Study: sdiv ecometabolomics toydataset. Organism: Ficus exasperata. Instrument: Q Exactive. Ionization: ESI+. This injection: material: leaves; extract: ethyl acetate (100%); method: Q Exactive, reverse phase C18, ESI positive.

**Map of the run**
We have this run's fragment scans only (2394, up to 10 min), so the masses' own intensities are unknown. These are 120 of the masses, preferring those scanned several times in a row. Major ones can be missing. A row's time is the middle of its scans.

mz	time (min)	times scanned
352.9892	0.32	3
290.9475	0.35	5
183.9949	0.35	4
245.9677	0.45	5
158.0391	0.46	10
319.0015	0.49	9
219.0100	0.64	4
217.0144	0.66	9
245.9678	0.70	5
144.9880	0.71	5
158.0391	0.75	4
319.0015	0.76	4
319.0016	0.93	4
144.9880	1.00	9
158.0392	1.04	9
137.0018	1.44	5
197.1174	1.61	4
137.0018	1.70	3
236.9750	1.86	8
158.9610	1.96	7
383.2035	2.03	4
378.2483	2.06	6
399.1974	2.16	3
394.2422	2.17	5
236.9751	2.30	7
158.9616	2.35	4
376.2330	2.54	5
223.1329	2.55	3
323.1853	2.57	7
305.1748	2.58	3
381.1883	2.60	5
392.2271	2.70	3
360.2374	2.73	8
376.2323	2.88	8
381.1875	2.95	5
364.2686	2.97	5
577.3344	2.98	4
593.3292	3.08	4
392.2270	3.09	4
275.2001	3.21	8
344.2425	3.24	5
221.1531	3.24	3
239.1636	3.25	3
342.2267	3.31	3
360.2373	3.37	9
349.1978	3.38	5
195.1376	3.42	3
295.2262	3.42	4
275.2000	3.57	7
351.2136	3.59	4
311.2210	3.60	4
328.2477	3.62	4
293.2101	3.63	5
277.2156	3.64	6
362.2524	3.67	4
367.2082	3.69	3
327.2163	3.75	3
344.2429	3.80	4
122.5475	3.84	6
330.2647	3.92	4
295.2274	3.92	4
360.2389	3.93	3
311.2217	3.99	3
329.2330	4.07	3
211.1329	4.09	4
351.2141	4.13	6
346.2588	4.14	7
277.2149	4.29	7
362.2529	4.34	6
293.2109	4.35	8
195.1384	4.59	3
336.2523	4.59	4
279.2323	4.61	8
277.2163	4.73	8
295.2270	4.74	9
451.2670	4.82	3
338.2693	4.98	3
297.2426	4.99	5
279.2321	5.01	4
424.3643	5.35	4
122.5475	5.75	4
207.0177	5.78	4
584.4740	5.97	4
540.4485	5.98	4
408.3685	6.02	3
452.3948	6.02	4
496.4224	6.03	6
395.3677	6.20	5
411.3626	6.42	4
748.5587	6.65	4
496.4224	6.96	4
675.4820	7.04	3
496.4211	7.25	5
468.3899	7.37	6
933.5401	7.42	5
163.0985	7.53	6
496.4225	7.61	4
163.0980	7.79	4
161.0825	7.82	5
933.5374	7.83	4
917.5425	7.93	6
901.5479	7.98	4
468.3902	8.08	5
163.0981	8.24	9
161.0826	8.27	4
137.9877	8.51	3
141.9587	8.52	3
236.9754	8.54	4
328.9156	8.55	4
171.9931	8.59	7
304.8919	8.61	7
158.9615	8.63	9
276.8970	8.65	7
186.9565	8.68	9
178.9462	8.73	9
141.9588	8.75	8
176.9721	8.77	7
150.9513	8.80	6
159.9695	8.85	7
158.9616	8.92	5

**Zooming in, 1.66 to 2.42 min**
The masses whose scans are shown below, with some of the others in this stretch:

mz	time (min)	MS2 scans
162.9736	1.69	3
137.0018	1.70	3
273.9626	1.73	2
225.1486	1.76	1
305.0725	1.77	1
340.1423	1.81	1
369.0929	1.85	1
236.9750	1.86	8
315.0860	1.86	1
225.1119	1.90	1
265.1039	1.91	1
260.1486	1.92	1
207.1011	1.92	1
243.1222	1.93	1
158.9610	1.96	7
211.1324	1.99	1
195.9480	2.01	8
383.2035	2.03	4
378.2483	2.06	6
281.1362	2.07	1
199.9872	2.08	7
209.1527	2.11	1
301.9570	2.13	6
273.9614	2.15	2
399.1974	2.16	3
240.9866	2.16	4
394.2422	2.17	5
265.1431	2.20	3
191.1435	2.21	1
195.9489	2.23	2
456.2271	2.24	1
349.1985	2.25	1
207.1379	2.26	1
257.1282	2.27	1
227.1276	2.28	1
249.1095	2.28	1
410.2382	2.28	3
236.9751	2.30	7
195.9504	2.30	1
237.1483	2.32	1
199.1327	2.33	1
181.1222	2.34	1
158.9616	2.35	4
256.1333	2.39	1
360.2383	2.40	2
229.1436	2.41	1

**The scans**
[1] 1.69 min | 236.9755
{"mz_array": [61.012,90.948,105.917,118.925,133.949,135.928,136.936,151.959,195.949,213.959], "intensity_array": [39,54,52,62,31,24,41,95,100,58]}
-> Likely inorganic or metal-containing ion.

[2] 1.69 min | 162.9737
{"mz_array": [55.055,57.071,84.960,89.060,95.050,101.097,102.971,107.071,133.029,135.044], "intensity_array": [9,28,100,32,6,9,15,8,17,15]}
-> Likely inorganic or metal-containing ion. This scan alone may not settle the call.

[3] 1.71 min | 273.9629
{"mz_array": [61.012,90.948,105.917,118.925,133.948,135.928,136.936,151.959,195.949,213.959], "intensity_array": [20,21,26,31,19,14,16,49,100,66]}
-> Likely inorganic or metal-containing ion.

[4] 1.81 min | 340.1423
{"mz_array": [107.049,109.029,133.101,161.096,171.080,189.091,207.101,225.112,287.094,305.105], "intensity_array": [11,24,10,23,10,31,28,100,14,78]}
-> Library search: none. Tentative formulas, best first: C13H26NO7S+, score 0.27. Mass differences fit H2O + NH3 to 305.105.

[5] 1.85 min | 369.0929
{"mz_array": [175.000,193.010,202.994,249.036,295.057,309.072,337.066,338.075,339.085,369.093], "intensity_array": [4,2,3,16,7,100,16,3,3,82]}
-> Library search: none. Tentative formulas, best first: C15H17N2O9+, score 0.48. Mass differences fit CH4O to 337.066, C2H4O2 to 309.072.

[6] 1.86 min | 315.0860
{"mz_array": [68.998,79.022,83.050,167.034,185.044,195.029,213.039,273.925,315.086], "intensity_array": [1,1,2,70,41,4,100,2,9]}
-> Best ion formula, uncertain: C17H15O6+.
Assigned peaks:
  m/z 167.034 C8H7O4+
  m/z 185.044 C8H9O5+
  m/z 213.039 C9H9O6+
  m/z 315.086 precursor

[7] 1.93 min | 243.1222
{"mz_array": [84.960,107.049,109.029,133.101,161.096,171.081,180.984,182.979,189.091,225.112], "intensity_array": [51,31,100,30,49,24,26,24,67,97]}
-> C12H19O5+; most likely C12H18O5 as [M+H]+. No structure assigned.
Assigned peaks:
  m/z 107.049 C7H7O+
  m/z 109.029 C6H5O2+
  m/z 133.101 C10H13+
  m/z 161.096 C11H13O+
  m/z 171.081 C12H11O+
  m/z 189.091 C12H13O2+ loss of 3 H2O
  m/z 225.112 C12H17O4+ loss of H2O

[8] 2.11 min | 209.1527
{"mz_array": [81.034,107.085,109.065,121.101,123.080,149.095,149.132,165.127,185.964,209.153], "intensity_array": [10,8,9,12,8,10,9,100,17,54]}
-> The ion is C13H21O2+.
Assigned peaks:
  m/z 81.034 C5H5O+
  m/z 107.085 C8H11+
  m/z 109.065 C7H9O+
  m/z 121.101 C9H13+ loss of C4H8O2
  m/z 123.080 C8H11O+ loss of C5H10O
  m/z 149.095 C10H13O+ loss of C3H8O
  m/z 149.132 C11H17+ loss of C2H4O2
  m/z 165.127 C11H17O+ loss of C2H4O
  m/z 209.153 precursor

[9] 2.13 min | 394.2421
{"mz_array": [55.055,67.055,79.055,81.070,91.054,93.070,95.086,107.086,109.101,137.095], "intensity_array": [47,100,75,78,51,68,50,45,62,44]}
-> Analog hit: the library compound | CC(O)C=CC1C(C)C(OC2OC(CO)C(O)C(O)C2O)C(O)CC1(C)C | [M+NH4]+ | delta -14.0157 | -CH2. So [M+NH4]+ of C18H32O8. The scaffold is a hypothesis.
Assigned peaks:
  m/z 55.055 C4H7+
  m/z 67.055 C5H7+
  m/z 79.055 C6H7+
  m/z 81.070 C6H9+
  m/z 91.054 C7H7+
  m/z 93.070 C7H9+
  m/z 95.086 C7H11+
  m/z 107.086 C8H11+
  m/z 109.101 C8H13+
  m/z 137.095 C9H13O+

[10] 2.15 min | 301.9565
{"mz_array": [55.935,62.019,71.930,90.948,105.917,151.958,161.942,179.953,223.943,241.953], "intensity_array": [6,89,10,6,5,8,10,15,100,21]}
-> Likely inorganic or metal-containing ion.

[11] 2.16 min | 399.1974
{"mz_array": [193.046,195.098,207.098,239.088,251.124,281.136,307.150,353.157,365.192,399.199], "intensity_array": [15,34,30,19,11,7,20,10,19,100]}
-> Elutes with scan 9, and the two masses fit one molecule, C18H32O8, as [M+NH4]+ there and [M+Na]+ here. Going by this scan only: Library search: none. Tentative formulas, best first: C15H31N2O10+, score 0.26. Mass differences fit C2H6O to 353.157.

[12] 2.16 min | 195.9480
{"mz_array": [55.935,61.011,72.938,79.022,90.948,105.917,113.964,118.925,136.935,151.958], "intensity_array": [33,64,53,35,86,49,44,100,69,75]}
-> Likely inorganic or metal-containing ion.

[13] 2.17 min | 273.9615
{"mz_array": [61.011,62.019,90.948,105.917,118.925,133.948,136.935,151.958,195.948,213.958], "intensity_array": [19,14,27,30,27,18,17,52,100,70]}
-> Likely inorganic or metal-containing ion.

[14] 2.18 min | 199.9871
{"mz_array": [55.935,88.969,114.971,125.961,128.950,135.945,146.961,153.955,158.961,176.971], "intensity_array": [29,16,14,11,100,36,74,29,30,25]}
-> Likely inorganic or metal-containing ion.

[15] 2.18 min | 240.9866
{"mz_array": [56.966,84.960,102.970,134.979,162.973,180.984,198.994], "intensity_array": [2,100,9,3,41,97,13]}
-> Likely inorganic or metal-containing ion.

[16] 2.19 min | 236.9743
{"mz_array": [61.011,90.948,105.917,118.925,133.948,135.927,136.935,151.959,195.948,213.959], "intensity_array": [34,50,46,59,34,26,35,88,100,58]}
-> Likely inorganic or metal-containing ion.

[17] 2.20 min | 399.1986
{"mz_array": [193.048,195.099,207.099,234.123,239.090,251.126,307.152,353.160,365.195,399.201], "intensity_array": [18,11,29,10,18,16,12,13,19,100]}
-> Comes out with scan 9, and the two masses fit one molecule, C18H32O8, as [M+NH4]+ there and [M+Na]+ here. From this scan alone: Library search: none. No formula scored well. Mass differences fit C2H6O to 353.160.

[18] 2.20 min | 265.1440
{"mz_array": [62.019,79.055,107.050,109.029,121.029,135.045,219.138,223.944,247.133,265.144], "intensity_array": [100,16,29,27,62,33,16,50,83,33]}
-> C15H21O4+; most likely C15H20O4 as [M+H]+. No structure assigned.
Assigned peaks:
  m/z 79.055 C6H7+
  m/z 107.050 C7H7O+
  m/z 109.029 C6H5O2+
  m/z 121.029 C7H5O2+
  m/z 135.045 C8H7O2+
  m/z 219.138 C14H19O2+ loss of CH2O2
  m/z 247.133 C15H19O3+ loss of H2O
  m/z 265.144 precursor

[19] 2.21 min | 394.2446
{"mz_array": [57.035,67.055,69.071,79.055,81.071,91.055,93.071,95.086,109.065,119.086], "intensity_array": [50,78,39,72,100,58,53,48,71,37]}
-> Best ion formula, uncertain: C18H36NO8+. The call may need more than this one scan.
Assigned peaks:
  m/z 57.035 C3H5O+
  m/z 67.055 C5H7+
  m/z 69.071 C5H9+
  m/z 79.055 C6H7+
  m/z 81.071 C6H9+
  m/z 91.055 C7H7+
  m/z 93.071 C7H9+
  m/z 95.086 C7H11+
  m/z 109.065 C7H9O+
  m/z 119.086 C9H11+

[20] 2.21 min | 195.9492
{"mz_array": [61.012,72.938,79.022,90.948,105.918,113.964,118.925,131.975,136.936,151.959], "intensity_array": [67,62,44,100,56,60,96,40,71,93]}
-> Likely inorganic or metal-containing ion.

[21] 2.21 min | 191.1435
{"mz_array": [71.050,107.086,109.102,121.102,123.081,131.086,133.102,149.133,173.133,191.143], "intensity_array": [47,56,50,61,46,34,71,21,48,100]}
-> The ion is C13H19O+.
Assigned peaks:
  m/z 71.050 C4H7O+
  m/z 107.086 C8H11+ loss of C5H8O
  m/z 109.102 C8H13+ loss of C5H6O
  m/z 121.102 C9H13+ loss of C4H6O
  m/z 123.081 C8H11O+ loss of C5H8
  m/z 131.086 C10H11+ loss of C3H8O
  m/z 133.102 C10H13+ loss of C3H6O
  m/z 149.133 C11H17+ loss of C2H2O
  m/z 173.133 C13H17+ loss of H2O
  m/z 191.143 precursor

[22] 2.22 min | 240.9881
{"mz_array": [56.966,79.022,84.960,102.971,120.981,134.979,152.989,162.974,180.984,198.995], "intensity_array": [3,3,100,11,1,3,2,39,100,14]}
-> Likely inorganic or metal-containing ion.

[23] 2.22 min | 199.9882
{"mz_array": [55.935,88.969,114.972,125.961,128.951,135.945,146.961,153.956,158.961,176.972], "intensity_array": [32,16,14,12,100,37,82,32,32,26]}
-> Likely inorganic or metal-containing ion.

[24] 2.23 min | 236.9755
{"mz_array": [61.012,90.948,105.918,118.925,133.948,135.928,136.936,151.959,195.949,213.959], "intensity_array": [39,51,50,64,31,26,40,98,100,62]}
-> Likely inorganic or metal-containing ion.

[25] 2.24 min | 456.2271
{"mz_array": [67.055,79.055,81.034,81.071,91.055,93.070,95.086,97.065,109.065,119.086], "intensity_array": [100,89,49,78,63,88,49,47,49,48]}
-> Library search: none. No formula scored well. By mass alone: 95.086 C7H11+, 93.070 C7H9+, 91.055 C7H7+, 81.071 C6H9+, 79.055 C6H7+, 67.055 C5H7+.

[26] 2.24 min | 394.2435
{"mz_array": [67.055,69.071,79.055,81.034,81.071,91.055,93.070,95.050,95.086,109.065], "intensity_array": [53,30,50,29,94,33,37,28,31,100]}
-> Best ion formula, uncertain: C18H36NO8+. The call may need more than this one scan.
Assigned peaks:
  m/z 67.055 C5H7+
  m/z 69.071 C5H9+
  m/z 79.055 C6H7+
  m/z 81.034 C5H5O+
  m/z 81.071 C6H9+
  m/z 91.055 C7H7+
  m/z 93.070 C7H9+
  m/z 95.050 C6H7O+
  m/z 95.086 C7H11+
  m/z 109.065 C7H9O+

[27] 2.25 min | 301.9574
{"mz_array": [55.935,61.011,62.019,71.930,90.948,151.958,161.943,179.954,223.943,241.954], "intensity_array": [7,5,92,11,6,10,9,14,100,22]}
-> Likely inorganic or metal-containing ion.

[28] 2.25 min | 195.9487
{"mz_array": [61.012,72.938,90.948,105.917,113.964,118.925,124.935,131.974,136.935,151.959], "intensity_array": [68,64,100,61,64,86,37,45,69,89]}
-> Likely inorganic or metal-containing ion.

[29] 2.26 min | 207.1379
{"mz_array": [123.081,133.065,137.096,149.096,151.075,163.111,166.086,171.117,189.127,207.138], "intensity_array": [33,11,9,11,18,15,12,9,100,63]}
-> The ion is C13H19O2+.
Assigned peaks:
  m/z 123.081 C8H11O+ loss of C5H8O
  m/z 133.065 C9H9O+ loss of C4H10O
  m/z 137.096 C9H13O+ loss of C4H6O
  m/z 149.096 C10H13O+ loss of C3H6O
  m/z 151.075 C9H11O2+ loss of C4H8
  m/z 163.111 C11H15O+ loss of C2H4O
  m/z 171.117 C13H15+ loss of 2 H2O
  m/z 189.127 C13H17O+ loss of H2O
  m/z 207.138 precursor

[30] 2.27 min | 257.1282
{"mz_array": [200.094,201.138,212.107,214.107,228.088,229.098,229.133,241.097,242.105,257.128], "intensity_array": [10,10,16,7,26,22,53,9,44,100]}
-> The ion is C15H17N2O2+.
Assigned peaks:
  m/z 201.138 C13H17N2+ loss of C2O2
  m/z 212.107 C14H14NO+ loss of CH3NO
  m/z 229.098 C13H13N2O2+ loss of C2H4
  m/z 229.133 C14H17N2O+ loss of CO
  m/z 241.097 C14H13N2O2+ loss of CH4
  m/z 257.128 precursor

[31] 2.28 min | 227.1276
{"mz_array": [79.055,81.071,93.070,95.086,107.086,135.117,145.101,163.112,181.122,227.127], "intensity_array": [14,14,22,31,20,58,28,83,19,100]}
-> C12H19O4+; most likely C12H18O4 as [M+H]+. No structure assigned.
Assigned peaks:
  m/z 79.055 C6H7+
  m/z 81.071 C6H9+
  m/z 93.070 C7H9+
  m/z 95.086 C7H11+
  m/z 107.086 C8H11+
  m/z 135.117 C10H15+ loss of C2H4O4
  m/z 145.101 C11H13+
  m/z 163.112 C11H15O+ loss of CH2O2 + H2O
  m/z 181.122 C11H17O2+ loss of CH2O2
  m/z 227.127 precursor

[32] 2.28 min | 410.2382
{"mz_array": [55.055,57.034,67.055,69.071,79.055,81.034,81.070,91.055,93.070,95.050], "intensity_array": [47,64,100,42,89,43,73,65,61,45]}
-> Best formula C18H32O9 as [M+NH4]+; not identified further.
Assigned peaks:
  m/z 55.055 C4H7+
  m/z 57.034 C3H5O+
  m/z 67.055 C5H7+
  m/z 69.071 C5H9+
  m/z 79.055 C6H7+
  m/z 81.034 C5H5O+
  m/z 81.070 C6H9+
  m/z 91.055 C7H7+
  m/z 93.070 C7H9+
  m/z 95.050 C6H7O+

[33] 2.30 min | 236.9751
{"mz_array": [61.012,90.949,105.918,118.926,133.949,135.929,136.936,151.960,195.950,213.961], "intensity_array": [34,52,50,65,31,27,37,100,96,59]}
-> Likely inorganic or metal-containing ion.

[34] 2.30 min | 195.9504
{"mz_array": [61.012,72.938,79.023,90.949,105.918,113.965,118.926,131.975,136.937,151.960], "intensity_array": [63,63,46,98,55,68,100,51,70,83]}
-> Likely inorganic or metal-containing ion.

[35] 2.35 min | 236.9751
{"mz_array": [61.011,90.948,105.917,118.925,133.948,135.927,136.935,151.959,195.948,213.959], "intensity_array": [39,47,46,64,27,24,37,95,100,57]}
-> Likely inorganic or metal-containing ion.

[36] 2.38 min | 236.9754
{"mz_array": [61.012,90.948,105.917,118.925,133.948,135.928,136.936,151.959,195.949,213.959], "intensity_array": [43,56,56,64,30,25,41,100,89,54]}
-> Likely inorganic or metal-containing ion.

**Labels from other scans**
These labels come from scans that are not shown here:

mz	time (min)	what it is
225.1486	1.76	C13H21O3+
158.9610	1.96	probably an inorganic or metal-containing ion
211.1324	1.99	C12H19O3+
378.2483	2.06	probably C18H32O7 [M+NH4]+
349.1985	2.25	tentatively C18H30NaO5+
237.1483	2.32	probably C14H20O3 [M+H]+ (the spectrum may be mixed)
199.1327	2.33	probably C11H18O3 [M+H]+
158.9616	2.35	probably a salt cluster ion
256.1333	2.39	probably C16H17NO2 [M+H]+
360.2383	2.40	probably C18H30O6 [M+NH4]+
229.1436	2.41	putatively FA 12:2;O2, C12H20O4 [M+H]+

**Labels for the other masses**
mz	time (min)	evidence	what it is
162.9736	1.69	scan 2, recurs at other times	probably an inorganic or metal-containing ion (perhaps background, or a peak's tail)
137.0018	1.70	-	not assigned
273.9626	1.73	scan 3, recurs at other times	probably an inorganic or metal-containing ion (perhaps background, or a peak's tail)
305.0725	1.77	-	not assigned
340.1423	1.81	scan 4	not assigned
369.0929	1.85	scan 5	not assigned
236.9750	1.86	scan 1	probably an inorganic or metal-containing ion
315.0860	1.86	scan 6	tentatively C17H15O6+
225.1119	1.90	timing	probably [M+H-H2O]+ of the molecule that gives 243.1222 (C12H18O5)
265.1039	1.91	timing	probably [M+Na]+ of the molecule that gives 243.1222 (C12H18O5)
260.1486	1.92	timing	probably [M+NH4]+ of the molecule that gives 243.1222 (C12H18O5)
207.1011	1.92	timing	probably [M+H-2H2O]+ of the molecule that gives 243.1222 (C12H18O5)
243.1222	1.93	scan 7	probably C12H18O5 [M+H]+
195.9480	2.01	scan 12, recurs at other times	probably an inorganic or metal-containing ion (perhaps background, or a peak's tail)
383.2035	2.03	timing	probably [M+Na]+ of the molecule that gives 378.2483 (C18H32O7)
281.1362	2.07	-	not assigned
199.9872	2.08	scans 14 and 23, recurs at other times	probably an inorganic or metal-containing ion (perhaps background, or a peak's tail)
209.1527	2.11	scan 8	C13H21O2+
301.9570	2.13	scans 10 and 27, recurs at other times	probably an inorganic or metal-containing ion (perhaps background, or a peak's tail)
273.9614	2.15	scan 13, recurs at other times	probably an inorganic or metal-containing ion (perhaps background, or a peak's tail)
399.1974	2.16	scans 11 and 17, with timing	probably [M+Na]+ of the molecule that gives 394.2422 (C18H32O8)
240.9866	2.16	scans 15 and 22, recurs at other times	probably an inorganic or metal-containing ion (perhaps background, or a peak's tail)
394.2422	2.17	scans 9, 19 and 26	probably C18H32O8 [M+NH4]+
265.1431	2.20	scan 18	probably C15H20O4 [M+H]+
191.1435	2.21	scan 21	C13H19O+
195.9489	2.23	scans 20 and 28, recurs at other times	probably an inorganic or metal-containing ion (perhaps background, or a peak's tail)
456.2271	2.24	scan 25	not assigned
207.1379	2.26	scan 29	C13H19O2+
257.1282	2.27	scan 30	C15H17N2O2+
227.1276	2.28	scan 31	probably C12H18O4 [M+H]+
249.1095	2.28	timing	probably [M+Na]+ of the molecule that gives 227.1276 (C12H18O4)
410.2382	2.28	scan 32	probably C18H32O9 [M+NH4]+
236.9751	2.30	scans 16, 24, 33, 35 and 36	probably an inorganic or metal-containing ion
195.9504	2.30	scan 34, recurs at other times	probably an inorganic or metal-containing ion (perhaps background, or a peak's tail)
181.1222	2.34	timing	probably [M+H-H2O]+ of the molecule that gives 199.1327 (C11H18O3)

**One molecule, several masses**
- At 1.93 min, 5 masses probably come from one molecule, C12H18O5: 243.1222 [M+H]+, 265.1039 [M+Na]+, 260.1486 [M+NH4]+, 225.1119 [M+H-H2O]+ and 207.1011 [M+H-2H2O]+.
- At 2.06 min, 2 masses probably come from one molecule, C18H32O7: 378.2483 [M+NH4]+ and 383.2035 [M+Na]+.
- At 2.17 min, 2 masses probably come from one molecule, C18H32O8: 394.2422 [M+NH4]+ and 399.1974 [M+Na]+.
- At 2.28 min, 2 masses probably come from one molecule, C12H18O4: 227.1276 [M+H]+ and 249.1095 [M+Na]+.
- At 2.33 min, 2 masses probably come from one molecule, C11H18O3: 199.1327 [M+H]+ and 181.1222 [M+H-H2O]+.